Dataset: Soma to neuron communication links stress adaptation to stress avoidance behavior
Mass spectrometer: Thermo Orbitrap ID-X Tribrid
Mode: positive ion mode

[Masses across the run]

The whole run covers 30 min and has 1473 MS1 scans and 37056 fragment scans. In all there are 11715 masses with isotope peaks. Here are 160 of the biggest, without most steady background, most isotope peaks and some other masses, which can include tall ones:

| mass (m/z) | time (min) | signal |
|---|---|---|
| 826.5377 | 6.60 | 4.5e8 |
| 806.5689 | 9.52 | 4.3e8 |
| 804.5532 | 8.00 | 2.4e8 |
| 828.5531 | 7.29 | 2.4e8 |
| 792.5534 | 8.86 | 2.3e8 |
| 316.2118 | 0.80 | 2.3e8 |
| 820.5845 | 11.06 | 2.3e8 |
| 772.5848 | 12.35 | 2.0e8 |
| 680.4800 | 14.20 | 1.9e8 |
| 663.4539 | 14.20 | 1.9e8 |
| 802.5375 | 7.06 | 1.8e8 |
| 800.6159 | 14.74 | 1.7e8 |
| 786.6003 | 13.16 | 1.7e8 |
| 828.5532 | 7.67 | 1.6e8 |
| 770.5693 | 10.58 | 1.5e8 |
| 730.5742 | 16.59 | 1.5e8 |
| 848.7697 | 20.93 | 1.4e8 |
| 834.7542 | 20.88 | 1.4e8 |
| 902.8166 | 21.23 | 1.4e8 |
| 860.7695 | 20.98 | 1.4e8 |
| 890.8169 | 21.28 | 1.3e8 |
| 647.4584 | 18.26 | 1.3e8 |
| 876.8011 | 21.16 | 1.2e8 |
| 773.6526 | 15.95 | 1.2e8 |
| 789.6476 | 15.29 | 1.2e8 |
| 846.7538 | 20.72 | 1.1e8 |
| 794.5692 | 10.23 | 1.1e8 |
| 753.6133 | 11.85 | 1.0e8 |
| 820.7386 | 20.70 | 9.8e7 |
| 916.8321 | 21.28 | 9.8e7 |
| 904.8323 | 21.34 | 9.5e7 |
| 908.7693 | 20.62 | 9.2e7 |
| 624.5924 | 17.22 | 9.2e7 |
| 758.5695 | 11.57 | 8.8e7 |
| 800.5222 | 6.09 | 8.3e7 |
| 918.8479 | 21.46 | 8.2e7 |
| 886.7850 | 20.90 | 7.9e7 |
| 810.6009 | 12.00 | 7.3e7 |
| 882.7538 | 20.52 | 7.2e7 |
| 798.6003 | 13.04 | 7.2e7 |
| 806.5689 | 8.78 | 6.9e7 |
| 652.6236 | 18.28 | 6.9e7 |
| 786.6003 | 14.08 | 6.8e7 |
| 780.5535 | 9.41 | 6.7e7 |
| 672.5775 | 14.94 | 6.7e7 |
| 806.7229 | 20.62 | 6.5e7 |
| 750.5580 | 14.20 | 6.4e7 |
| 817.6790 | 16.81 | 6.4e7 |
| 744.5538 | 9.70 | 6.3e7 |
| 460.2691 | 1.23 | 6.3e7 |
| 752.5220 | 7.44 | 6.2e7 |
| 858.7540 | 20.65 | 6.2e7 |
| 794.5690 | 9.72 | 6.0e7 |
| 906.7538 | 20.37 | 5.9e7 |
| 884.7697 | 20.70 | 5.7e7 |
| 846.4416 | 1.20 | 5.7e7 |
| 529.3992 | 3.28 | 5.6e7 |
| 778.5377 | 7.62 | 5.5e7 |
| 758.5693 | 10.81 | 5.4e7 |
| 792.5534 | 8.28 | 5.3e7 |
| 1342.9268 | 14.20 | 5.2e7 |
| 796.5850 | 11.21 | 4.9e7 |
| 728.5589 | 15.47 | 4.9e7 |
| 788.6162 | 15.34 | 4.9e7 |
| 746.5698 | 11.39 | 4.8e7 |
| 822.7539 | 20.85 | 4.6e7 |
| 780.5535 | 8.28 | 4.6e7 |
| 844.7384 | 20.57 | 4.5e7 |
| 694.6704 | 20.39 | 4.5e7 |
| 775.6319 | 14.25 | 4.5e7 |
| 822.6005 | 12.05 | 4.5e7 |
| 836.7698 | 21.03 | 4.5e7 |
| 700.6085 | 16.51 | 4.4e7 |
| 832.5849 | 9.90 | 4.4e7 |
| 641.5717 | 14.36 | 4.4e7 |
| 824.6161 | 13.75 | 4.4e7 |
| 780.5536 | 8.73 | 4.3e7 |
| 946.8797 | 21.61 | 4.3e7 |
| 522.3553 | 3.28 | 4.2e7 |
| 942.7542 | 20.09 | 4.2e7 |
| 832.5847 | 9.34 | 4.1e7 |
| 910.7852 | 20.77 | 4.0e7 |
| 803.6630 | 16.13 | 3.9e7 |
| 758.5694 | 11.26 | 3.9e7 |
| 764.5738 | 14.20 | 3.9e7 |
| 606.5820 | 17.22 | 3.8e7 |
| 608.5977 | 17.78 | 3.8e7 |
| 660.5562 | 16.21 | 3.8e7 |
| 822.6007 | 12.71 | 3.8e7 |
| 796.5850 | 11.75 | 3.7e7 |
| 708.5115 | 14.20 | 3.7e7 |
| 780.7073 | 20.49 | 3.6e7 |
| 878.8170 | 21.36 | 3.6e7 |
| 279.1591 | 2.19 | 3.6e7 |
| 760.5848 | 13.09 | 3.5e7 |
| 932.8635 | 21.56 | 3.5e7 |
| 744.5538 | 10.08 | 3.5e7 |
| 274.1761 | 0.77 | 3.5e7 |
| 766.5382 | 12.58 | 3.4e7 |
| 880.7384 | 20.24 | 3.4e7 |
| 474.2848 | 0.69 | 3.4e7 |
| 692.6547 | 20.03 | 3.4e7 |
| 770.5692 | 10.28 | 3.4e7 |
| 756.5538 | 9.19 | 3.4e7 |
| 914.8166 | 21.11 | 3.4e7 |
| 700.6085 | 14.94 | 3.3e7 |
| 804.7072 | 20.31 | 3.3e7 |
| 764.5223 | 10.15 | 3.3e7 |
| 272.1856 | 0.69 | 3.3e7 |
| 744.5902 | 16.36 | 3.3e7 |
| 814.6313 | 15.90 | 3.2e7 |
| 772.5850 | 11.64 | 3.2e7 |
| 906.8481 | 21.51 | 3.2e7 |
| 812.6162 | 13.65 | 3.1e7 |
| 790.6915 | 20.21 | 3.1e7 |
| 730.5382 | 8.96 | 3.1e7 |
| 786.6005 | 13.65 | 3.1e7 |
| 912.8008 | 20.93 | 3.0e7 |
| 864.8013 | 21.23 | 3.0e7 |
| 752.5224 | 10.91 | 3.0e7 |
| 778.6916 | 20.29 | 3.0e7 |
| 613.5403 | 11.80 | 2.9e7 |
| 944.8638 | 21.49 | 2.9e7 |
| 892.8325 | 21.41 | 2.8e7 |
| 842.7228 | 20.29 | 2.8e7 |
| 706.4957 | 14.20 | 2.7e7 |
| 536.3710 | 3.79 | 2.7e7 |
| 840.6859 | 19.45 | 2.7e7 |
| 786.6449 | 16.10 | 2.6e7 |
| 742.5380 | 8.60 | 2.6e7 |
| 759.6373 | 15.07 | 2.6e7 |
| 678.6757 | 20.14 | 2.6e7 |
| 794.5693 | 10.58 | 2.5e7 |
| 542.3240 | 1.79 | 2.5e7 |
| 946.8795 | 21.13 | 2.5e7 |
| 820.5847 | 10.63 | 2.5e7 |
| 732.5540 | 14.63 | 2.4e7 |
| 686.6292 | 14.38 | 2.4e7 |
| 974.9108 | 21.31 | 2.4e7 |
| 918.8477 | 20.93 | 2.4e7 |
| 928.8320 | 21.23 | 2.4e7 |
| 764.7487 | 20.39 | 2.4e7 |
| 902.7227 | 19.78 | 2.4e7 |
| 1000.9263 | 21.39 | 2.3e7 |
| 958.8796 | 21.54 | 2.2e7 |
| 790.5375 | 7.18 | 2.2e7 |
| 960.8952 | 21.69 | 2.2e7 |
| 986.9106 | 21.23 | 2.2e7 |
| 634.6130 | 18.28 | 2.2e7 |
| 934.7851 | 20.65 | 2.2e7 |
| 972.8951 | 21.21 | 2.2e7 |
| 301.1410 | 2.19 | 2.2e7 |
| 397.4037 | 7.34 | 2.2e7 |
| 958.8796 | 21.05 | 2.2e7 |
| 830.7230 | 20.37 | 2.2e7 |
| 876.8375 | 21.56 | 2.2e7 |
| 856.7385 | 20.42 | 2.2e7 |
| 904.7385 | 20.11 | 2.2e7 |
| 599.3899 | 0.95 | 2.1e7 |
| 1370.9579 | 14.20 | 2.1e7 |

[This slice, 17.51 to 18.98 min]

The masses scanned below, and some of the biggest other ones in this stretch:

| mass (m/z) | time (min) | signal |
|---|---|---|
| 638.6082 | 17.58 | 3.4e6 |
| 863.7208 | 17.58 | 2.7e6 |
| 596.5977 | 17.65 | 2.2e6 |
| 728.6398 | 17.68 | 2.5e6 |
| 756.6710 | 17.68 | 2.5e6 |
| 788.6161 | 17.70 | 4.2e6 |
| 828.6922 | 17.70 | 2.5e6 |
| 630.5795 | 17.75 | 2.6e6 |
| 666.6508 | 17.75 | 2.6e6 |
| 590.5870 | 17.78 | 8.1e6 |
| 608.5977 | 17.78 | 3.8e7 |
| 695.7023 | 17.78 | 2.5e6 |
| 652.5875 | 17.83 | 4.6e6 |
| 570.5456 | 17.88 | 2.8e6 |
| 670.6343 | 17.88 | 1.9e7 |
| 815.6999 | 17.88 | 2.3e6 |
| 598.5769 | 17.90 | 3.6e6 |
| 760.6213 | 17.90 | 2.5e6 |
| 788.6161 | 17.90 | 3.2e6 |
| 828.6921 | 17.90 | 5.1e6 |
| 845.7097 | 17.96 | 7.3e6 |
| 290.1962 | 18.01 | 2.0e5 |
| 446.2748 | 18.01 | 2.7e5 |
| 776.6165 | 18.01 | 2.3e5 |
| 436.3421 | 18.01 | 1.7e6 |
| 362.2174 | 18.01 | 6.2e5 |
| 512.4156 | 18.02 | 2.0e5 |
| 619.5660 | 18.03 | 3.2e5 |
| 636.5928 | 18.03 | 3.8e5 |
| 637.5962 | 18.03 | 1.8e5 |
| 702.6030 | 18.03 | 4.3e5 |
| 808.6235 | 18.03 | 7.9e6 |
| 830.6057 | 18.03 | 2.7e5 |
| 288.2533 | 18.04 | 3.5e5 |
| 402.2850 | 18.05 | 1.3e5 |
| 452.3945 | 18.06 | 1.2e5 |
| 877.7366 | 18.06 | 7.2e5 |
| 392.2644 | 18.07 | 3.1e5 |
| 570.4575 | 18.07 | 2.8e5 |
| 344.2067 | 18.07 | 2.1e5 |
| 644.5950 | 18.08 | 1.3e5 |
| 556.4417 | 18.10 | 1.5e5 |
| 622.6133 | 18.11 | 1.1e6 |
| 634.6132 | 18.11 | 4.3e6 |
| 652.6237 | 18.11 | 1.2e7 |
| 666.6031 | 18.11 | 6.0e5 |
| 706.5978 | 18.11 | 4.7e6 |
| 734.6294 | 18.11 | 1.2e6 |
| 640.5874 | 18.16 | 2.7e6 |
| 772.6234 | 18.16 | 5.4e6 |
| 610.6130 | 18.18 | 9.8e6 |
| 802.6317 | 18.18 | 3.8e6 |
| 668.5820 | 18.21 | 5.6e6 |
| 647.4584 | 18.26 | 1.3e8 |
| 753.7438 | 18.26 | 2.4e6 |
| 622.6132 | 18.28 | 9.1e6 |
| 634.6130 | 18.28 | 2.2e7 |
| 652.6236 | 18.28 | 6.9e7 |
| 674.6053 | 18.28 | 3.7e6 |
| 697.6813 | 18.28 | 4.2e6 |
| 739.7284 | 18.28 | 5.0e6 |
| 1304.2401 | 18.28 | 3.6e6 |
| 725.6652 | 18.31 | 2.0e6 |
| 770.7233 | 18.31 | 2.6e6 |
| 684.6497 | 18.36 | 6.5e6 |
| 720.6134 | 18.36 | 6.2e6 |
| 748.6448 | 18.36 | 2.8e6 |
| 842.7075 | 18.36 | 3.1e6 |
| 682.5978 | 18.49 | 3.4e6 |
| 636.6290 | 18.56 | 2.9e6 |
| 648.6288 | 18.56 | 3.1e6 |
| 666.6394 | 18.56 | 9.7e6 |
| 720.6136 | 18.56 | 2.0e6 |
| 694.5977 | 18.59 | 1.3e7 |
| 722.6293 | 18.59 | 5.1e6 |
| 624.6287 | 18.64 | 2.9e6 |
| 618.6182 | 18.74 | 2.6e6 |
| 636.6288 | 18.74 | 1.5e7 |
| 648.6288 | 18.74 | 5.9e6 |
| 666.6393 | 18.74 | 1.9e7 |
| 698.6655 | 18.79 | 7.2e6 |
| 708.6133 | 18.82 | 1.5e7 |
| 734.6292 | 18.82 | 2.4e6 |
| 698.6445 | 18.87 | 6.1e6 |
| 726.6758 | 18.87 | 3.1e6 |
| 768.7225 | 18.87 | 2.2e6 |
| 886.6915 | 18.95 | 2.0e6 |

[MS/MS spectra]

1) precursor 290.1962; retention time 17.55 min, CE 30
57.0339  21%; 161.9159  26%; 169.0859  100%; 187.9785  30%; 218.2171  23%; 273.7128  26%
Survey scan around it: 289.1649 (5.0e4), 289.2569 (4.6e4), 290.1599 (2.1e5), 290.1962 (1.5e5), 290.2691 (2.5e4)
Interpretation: Tentative composition C14H28NO5+. This scan alone may not settle the call. Much of the strong signal is not assigned to this ion. The spectrum may be mixed.

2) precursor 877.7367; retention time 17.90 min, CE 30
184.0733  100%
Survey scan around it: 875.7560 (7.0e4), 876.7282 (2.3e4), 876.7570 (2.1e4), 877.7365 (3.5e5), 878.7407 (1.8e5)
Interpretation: Composition C49H102N2O8P+; not identified further.
Assigned peaks:
  184.0733 = C5H15NO4P+

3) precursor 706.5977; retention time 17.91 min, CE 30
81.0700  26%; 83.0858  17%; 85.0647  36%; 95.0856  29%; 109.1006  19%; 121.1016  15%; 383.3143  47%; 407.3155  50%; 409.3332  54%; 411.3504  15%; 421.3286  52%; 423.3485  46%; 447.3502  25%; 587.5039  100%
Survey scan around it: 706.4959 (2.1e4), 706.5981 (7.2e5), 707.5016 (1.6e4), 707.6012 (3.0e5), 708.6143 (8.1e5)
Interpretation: Tentative composition C43H80NO6+.
Assigned peaks:
  81.0700 = C6H9+
  83.0858 = C6H11+
  85.0647 = C5H9O+
  95.0856 = C7H11+
  109.1006 = C8H13+
  121.1016 = C9H13+
  383.3143 = C23H43O4+
  407.3155 = C25H43O4+
  587.5039 = C38H67O4+ (loss of C5H13NO2)

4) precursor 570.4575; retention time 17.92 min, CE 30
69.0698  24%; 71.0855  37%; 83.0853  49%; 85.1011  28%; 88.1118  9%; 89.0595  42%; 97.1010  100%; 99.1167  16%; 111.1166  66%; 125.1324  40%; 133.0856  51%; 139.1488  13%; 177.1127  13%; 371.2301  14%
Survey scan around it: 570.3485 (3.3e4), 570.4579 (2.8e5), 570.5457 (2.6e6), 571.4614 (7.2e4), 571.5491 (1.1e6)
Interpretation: C29H64NO9+; most likely C29H60O9 as [M+NH4]+. No structure assigned. Likely class: Organooxygen compounds.
Assigned peaks:
  69.0698 = C5H9+
  71.0855 = C5H11+
  83.0853 = C6H11+
  85.1011 = C6H13+
  89.0595 = C4H9O2+
  97.1010 = C7H13+
  99.1167 = C7H15+
  111.1166 = C8H15+
  125.1324 = C9H17+
  133.0856 = C6H13O3+
  139.1488 = C10H19+
  177.1127 = C8H17O4+

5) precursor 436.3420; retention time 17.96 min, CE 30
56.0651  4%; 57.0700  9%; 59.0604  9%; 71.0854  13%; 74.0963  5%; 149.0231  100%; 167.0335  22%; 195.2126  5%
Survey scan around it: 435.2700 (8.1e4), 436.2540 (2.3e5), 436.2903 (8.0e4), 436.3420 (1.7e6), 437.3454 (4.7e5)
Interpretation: C26H46NO4+; most likely C26H42O4 as [M+NH4]+. No structure assigned. Likely class: Benzene and substituted derivatives.
Assigned peaks:
  57.0700 = C4H9+
  71.0854 = C5H11+
  149.0231 = C8H5O3+
  167.0335 = C8H7O4+

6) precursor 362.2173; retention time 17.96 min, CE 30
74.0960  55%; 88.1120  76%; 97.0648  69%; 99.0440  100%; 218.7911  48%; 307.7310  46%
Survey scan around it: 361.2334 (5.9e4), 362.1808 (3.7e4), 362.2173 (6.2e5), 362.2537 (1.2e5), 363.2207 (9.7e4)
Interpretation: Tentative composition C17H32NO7+. This scan alone may not settle the call.
Assigned peaks:
  97.0648 = C6H9O+
  99.0440 = C5H7O2+

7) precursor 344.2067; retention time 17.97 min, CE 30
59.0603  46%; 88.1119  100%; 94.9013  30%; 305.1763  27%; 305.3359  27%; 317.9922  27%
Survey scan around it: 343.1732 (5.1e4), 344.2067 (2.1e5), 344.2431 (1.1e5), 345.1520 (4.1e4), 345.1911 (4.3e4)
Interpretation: Tentative composition C17H30NO6+. This ion alone may not settle the call. Much of the strong signal is not assigned to this ion.

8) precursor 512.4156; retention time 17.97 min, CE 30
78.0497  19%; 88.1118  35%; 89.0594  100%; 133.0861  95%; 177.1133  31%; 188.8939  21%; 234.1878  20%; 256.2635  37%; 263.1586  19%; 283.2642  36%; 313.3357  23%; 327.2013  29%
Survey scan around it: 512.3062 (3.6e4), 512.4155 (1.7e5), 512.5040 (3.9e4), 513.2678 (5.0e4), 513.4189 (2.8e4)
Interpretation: Tentative composition C26H58NO8+. Likely class: Organooxygen compounds.
Assigned peaks:
  89.0594 = C4H9O2+
  133.0861 = C6H13O3+
  256.2635 = C16H34NO+
  327.2013 = C14H31O8+ (loss of C12H27N)

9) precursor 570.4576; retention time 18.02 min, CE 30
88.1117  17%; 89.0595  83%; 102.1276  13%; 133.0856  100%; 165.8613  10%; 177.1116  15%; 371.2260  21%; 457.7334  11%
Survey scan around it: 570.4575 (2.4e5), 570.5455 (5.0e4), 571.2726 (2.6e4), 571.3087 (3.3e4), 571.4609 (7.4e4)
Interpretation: C29H64NO9+; most likely C29H60O9 as [M+NH4]+. No structure assigned.
Assigned peaks:
  89.0595 = C4H9O2+
  133.0856 = C6H13O3+
  177.1116 = C8H17O4+
  371.2260 = C16H35O9+ (loss of C13H29N)
Candidates for C29H60O9 [M+NH4]+, with the chance of each:
  CCCCCCCCCCCC(C)OCCOCCOCCOCCOCCOCCOCCOCCO (0.26)
  CCCCCCCCCCCCCOCCOCCOCCOCCOCCOCCOCCOCCO (0.14)
  CCCCCCCCCCC(CC)OCCOCCOCCOCCOCCOCCOCCOCCO (in silico) (0.04)
  CCCCCCC(CCCCCC)OCCOCCOCCOCCOCCOCCOCCOCCO (in silico) (0.03)
  none of these (0.53)

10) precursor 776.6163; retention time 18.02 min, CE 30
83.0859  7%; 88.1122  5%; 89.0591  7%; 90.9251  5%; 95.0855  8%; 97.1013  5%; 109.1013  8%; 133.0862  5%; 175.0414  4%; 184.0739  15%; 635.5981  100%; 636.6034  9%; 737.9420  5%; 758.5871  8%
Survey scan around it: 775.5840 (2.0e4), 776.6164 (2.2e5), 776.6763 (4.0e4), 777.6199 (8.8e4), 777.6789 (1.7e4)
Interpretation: Composition C43H87NO8P+; not identified further. Likely class: Glycerophospholipids.
Assigned peaks:
  83.0859 = C6H11+
  88.1122 = C5H14N+
  95.0855 = C7H11+
  97.1013 = C7H13+
  109.1013 = C8H13+
  184.0739 = C5H15NO4P+
  635.5981 = C41H79O4+ (loss of C2H8NO4P)

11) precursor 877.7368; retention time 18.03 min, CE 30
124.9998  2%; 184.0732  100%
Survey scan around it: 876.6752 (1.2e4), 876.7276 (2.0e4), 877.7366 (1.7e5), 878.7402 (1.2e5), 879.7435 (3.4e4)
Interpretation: Composition C49H102N2O8P+; not identified further.
Assigned peaks:
  184.0732 = C5H15NO4P+

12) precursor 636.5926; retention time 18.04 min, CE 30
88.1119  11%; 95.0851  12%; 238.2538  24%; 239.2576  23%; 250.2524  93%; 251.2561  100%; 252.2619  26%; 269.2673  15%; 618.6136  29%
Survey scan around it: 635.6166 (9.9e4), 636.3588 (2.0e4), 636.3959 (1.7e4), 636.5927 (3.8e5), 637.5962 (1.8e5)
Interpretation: Composition C40H78NO4+; not identified further. Much of the strong signal is not assigned to this ion.

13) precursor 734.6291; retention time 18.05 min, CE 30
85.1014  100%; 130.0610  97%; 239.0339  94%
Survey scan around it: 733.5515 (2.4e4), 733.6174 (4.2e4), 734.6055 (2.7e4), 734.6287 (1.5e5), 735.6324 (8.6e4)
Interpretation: Tentative composition C45H84NO6+. This scan alone may not settle the call.

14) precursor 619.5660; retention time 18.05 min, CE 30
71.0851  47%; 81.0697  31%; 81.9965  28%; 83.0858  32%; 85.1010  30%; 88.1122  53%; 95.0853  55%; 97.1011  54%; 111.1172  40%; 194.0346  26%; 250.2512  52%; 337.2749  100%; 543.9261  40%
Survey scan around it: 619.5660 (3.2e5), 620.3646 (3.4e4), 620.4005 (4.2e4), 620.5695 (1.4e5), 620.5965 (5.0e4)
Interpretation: Tentative composition C40H75O4+. This scan alone may not settle the call.

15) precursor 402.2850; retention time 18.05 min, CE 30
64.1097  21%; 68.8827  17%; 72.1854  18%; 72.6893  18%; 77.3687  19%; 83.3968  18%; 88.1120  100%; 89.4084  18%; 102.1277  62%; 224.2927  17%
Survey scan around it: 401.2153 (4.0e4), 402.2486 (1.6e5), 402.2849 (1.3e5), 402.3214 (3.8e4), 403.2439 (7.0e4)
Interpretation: Tentative composition C21H40NO6+. The spectrum may be mixed.
Assigned peaks:
  88.1120 = C5H14N+
  102.1277 = C6H16N+

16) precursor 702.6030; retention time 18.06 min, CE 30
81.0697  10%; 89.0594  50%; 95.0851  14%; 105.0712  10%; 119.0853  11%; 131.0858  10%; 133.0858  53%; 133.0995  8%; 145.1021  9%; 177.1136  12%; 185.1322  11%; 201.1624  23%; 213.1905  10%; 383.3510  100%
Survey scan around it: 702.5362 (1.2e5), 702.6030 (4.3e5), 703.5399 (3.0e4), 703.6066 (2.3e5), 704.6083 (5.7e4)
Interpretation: Tentative composition C44H80NO5+.
Assigned peaks:
  81.0697 = C6H9+
  95.0851 = C7H11+
  119.0853 = C9H11+
  131.0858 = C10H11+
  185.1322 = C14H17+
  383.3510 = C24H47O3+

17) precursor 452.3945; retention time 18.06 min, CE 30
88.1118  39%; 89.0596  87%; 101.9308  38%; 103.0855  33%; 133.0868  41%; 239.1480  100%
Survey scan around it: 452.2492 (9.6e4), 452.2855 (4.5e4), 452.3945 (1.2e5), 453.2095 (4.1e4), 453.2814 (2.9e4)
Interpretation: Tentative composition C24H54NO6+. The spectrum may be mixed.
Assigned peaks:
  239.1480 = C10H23O6+

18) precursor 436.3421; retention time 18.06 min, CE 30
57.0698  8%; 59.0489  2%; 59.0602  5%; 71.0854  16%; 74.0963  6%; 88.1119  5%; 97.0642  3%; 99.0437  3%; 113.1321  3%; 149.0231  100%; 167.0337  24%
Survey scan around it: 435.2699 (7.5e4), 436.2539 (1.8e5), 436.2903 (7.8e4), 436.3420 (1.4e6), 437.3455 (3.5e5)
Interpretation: C26H46NO4+; most likely C26H42O4 as [M+NH4]+. No structure assigned. Likely class: Benzene and substituted derivatives.
Assigned peaks:
  57.0698 = C4H9+
  71.0854 = C5H11+
  149.0231 = C8H5O3+
  167.0337 = C8H7O4+

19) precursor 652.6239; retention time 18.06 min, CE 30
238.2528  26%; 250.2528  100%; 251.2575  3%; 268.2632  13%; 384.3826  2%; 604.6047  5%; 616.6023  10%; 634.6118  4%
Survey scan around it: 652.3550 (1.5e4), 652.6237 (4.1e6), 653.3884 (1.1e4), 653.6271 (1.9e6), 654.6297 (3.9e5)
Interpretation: Composition C41H82NO4+; not identified further.
Assigned peaks:
  238.2528 = C16H32N+
  250.2528 = C17H32N+
  268.2632 = C17H34NO+
  616.6023 = C41H78NO2+ (loss of 2 H2O)

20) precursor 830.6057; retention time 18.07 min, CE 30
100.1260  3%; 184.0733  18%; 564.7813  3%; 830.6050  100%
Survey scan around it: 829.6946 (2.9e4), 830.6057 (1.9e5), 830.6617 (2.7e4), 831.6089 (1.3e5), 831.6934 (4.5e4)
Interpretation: Tentative composition C49H85NO7P+.
Assigned peaks:
  184.0733 = C5H15NO4P+
  830.6050 = C49H85NO7P+ precursor

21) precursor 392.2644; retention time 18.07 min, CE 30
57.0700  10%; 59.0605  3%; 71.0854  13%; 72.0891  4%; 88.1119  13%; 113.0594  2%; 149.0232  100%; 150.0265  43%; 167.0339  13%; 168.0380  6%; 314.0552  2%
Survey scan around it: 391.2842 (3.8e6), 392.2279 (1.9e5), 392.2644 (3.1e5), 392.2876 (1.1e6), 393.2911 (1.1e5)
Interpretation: Low-mass fragments fit 88.1119 C5H14N+, 71.0854 C5H11+, 57.0700 C4H9+. The spectrum may be mixed.

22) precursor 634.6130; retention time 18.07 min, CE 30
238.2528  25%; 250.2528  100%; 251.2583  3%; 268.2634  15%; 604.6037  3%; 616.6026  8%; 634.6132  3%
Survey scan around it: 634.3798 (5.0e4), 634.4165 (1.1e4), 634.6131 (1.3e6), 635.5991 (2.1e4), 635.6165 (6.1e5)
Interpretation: Composition C41H80NO3+; not identified further. Likely class: Sphingolipids.
Assigned peaks:
  238.2528 = C16H32N+
  250.2528 = C17H32N+
  268.2634 = C17H34NO+
  616.6026 = C41H78NO2+ (loss of H2O)
  634.6132 = C41H80NO3+ precursor

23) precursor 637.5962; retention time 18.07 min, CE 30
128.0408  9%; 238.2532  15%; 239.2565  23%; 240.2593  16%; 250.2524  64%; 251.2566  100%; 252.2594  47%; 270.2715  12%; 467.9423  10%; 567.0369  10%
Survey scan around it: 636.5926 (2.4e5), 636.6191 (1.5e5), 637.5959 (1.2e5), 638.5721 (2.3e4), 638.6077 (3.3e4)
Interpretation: Composition C40H78NO4+; not identified further. The selected precursor is its M+1 isotope peak.

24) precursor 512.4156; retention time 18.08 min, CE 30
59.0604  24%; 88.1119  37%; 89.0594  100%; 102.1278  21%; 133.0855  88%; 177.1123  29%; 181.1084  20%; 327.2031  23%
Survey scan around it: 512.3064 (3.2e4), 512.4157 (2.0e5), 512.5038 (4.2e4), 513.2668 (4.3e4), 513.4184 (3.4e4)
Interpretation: Composition C26H58NO8+; not identified further. Likely class: Organooxygen compounds.
Assigned peaks:
  89.0594 = C4H9O2+
  133.0855 = C6H13O3+
  177.1123 = C8H17O4+

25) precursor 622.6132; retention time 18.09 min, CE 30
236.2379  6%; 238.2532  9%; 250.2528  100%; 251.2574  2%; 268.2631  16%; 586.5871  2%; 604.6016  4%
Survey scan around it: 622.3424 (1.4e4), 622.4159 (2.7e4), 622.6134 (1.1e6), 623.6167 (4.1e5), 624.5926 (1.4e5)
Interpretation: C40H80NO3+; most likely C40H79NO3 as [M+H]+. No structure assigned. Likely class: Sphingolipids.
Assigned peaks:
  238.2532 = C16H32N+
  250.2528 = C17H32N+
  268.2631 = C17H34NO+
  604.6016 = C40H78NO2+ (loss of H2O)

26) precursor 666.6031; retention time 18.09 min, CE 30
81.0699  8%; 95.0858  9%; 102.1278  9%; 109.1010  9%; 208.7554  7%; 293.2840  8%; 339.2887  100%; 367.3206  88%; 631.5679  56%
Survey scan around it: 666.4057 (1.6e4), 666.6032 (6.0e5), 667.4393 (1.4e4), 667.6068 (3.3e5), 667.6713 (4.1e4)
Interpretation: DG 18:1_20:1, C41H76O5, [M+NH4]+; diacylglycerol by its class-specific fragments.
Assigned peaks:
  81.0699 = C6H9+
  95.0858 = C7H11+
  102.1278 = C6H16N+
  109.1010 = C8H13+
  293.2840 = C20H37O+
  339.2887 = C21H39O3+
  367.3206 = C23H43O3+

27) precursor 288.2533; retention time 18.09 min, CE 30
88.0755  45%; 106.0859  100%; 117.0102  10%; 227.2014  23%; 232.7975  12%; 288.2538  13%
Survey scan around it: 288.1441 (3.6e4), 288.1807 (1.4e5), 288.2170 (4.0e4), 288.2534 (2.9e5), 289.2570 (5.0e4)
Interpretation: [M+H]+ of C16H33NO3: Lauryl diethanolamide, CCCCCCCCCCCC(=O)N(CCO)CCO, or an isomer much like it. Likely class: Fatty Acyls.
Assigned peaks:
  88.0755 = C4H10NO+
  106.0859 = C4H12NO2+ (loss of C12H22O)
  288.2538 = C16H34NO3+ precursor
Candidates for C16H33NO3 [M+H]+, with the chance of each:
  Lauryl diethanolamide, CCCCCCCCCCCC(=O)N(CCO)CCO (0.16)
  none of these (0.84)

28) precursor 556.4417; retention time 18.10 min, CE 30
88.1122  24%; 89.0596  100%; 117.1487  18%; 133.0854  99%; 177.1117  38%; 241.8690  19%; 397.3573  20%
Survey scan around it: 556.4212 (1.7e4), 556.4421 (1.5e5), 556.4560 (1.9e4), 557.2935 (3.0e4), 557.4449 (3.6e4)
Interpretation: Composition C28H62NO9+; not identified further.
Assigned peaks:
  89.0596 = C4H9O2+
  133.0854 = C6H13O3+
  177.1117 = C8H17O4+

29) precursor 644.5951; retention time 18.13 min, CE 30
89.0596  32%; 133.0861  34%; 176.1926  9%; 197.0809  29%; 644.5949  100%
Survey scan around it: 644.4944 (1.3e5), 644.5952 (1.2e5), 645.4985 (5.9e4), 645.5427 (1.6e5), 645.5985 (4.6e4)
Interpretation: Elutes with scan 25, and together they fit one molecule, C40H79NO3, as [M+H]+ there and [M+Na]+ here. A weak lead: Cer 40:1;O2, C40H79NO3, [M+Na]+. This scan alone may not settle the call. The spectrum may be mixed.

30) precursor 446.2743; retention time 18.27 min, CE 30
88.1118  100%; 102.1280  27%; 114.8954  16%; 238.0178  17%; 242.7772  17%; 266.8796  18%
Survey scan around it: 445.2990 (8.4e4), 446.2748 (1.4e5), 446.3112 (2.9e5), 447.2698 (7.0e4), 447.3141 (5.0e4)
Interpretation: Low-mass fragments fit 102.1280 C6H16N+, 88.1118 C5H14N+. The spectrum may be mixed.

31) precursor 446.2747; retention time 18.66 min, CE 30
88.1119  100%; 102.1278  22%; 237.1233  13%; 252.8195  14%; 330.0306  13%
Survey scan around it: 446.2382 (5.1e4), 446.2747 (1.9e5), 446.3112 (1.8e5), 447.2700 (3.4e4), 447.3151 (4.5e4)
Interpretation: Low-mass fragments fit 102.1278 C6H16N+, 88.1119 C5H14N+. The spectrum may be mixed.

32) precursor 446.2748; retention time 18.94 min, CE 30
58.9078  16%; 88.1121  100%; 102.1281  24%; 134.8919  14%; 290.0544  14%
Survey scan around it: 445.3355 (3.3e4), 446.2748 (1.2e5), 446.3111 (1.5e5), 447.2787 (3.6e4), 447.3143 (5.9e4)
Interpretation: Low-mass fragments fit 88.1121 C5H14N+. The spectrum may be mixed.

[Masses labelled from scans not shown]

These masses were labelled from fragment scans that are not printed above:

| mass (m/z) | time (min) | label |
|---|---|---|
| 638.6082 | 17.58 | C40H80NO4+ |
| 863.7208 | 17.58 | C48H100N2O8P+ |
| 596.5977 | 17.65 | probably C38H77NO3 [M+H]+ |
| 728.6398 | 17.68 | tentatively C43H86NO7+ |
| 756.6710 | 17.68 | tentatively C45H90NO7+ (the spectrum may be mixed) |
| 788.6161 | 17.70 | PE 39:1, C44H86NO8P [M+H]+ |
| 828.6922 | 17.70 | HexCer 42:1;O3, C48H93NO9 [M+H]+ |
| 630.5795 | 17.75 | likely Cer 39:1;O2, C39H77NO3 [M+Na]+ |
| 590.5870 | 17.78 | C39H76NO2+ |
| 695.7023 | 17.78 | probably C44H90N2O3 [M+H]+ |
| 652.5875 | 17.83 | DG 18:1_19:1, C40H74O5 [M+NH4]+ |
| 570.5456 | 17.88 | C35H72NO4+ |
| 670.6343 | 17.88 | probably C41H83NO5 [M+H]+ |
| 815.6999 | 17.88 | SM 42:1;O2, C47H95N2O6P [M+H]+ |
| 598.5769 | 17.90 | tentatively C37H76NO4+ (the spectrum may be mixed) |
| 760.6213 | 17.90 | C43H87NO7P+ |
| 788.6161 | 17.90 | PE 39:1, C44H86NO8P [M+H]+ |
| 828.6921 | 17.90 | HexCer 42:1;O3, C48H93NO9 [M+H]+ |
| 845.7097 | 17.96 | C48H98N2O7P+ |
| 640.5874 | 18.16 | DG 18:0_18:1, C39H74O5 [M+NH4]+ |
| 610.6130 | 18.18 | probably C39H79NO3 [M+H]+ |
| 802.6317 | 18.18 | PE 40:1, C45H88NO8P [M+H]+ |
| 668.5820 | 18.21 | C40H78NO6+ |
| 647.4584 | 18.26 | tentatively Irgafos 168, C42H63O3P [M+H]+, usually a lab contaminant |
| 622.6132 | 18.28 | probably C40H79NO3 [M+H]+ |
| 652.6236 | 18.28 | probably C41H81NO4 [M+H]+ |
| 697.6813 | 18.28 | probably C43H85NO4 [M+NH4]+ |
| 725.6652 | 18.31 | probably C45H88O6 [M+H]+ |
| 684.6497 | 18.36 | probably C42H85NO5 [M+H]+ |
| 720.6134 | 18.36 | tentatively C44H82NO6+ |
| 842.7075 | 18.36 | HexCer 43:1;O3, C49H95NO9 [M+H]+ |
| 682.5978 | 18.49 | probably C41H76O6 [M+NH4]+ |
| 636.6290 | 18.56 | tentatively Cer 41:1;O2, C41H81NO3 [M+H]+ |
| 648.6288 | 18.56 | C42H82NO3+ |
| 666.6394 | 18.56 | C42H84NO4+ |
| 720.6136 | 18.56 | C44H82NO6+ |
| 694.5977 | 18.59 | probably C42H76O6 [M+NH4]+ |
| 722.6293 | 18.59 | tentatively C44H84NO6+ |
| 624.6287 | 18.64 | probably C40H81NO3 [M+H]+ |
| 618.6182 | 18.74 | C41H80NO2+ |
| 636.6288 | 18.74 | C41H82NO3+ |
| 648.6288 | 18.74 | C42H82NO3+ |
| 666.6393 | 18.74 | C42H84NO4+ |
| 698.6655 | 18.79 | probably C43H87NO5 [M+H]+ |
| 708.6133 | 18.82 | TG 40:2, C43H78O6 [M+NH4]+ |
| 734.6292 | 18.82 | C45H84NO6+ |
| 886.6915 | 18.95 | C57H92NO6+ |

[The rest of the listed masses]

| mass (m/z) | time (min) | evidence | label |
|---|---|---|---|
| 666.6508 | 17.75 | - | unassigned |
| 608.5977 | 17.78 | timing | probably [M+H]+ of the molecule that gives 630.5795 (likely Cer 39:1;O2) |
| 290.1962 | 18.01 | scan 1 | tentatively C14H28NO5+ (the spectrum may be mixed) |
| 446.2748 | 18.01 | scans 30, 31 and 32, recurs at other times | unassigned (perhaps background, or a peak's tail) |
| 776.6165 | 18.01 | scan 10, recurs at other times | C43H87NO8P+ (perhaps background, or a peak's tail) |
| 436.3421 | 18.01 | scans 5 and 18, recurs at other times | probably C26H42O4 [M+NH4]+ (perhaps background, or a peak's tail) |
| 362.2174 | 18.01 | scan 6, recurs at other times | tentatively C17H32NO7+ (perhaps background, or a peak's tail) |
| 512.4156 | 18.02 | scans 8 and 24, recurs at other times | tentatively C26H58NO8+ (perhaps background, or a peak's tail) |
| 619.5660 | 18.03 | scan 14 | tentatively C40H75O4+ |
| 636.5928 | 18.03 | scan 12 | probably C40H78NO4+ (the spectrum may be mixed) |
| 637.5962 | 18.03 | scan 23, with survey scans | probably an isotope peak of 636.5928 |
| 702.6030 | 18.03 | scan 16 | tentatively C44H80NO5+ |
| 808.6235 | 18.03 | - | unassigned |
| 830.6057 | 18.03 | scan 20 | tentatively C49H85NO7P+ |
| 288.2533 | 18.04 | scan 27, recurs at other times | Lauryl diethanolamide or an isomer, C16H33NO3 [M+H]+, usually a lab contaminant (perhaps background, or a peak's tail) |
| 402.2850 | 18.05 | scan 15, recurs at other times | tentatively C21H40NO6+ (the spectrum may be mixed) (perhaps background, or a peak's tail) |
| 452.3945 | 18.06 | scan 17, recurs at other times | tentatively C24H54NO6+ (the spectrum may be mixed) (perhaps background, or a peak's tail) |
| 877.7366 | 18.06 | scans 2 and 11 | C49H102N2O8P+ |
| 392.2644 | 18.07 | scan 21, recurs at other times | unassigned (perhaps background, or a peak's tail) |
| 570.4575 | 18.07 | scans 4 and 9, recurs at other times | probably C29H60O9 [M+NH4]+ (perhaps background, or a peak's tail) |
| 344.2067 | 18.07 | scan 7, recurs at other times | tentatively C17H30NO6+ (the spectrum may be mixed) (perhaps background, or a peak's tail) |
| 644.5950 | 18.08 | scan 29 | tentatively Cer 40:1;O2, C40H79NO3 [M+Na]+ (the spectrum may be mixed) |
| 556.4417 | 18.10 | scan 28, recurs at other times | C28H62NO9+ (perhaps background, or a peak's tail) |
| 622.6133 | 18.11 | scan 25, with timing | probably [M+H]+ of the molecule that gives 644.5950 (tentatively Cer 40:1;O2) |
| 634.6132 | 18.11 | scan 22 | C41H80NO3+ |
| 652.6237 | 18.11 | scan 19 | C41H82NO4+ |
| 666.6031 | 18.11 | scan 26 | DG 18:1_20:1, C41H76O5 [M+NH4]+ |
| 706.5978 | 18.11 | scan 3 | tentatively C43H80NO6+ |
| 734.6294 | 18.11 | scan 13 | tentatively C45H84NO6+ |
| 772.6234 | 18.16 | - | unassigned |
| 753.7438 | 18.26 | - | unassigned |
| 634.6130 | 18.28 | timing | probably [M+H-H2O]+ of the molecule that gives 652.6236 (C41H81NO4) |
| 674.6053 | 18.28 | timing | probably [M+Na]+ of the molecule that gives 652.6236 (C41H81NO4) |
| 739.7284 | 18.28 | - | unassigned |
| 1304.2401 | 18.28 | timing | probably [2M+H]+ of the molecule that gives 652.6236 (C41H81NO4) |
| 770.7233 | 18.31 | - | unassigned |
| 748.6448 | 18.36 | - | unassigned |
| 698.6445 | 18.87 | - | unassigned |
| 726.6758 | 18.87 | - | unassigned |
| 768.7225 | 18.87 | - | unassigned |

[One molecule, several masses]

- At 17.75 min, 2 masses probably come from one molecule, likely Cer 39:1;O2 (C39H77NO3): 630.5795 [M+Na]+ and 608.5977 [M+H]+.
- At 18.08 min, 2 masses probably come from one molecule, tentatively Cer 40:1;O2 (C40H79NO3): 644.5950 [M+Na]+ and 622.6133 [M+H]+.
- At 18.28 min, 4 masses probably come from one molecule, C41H81NO4: 652.6236 [M+H]+, 674.6053 [M+Na]+, 634.6130 [M+H-H2O]+ and 1304.2401 [2M+H]+.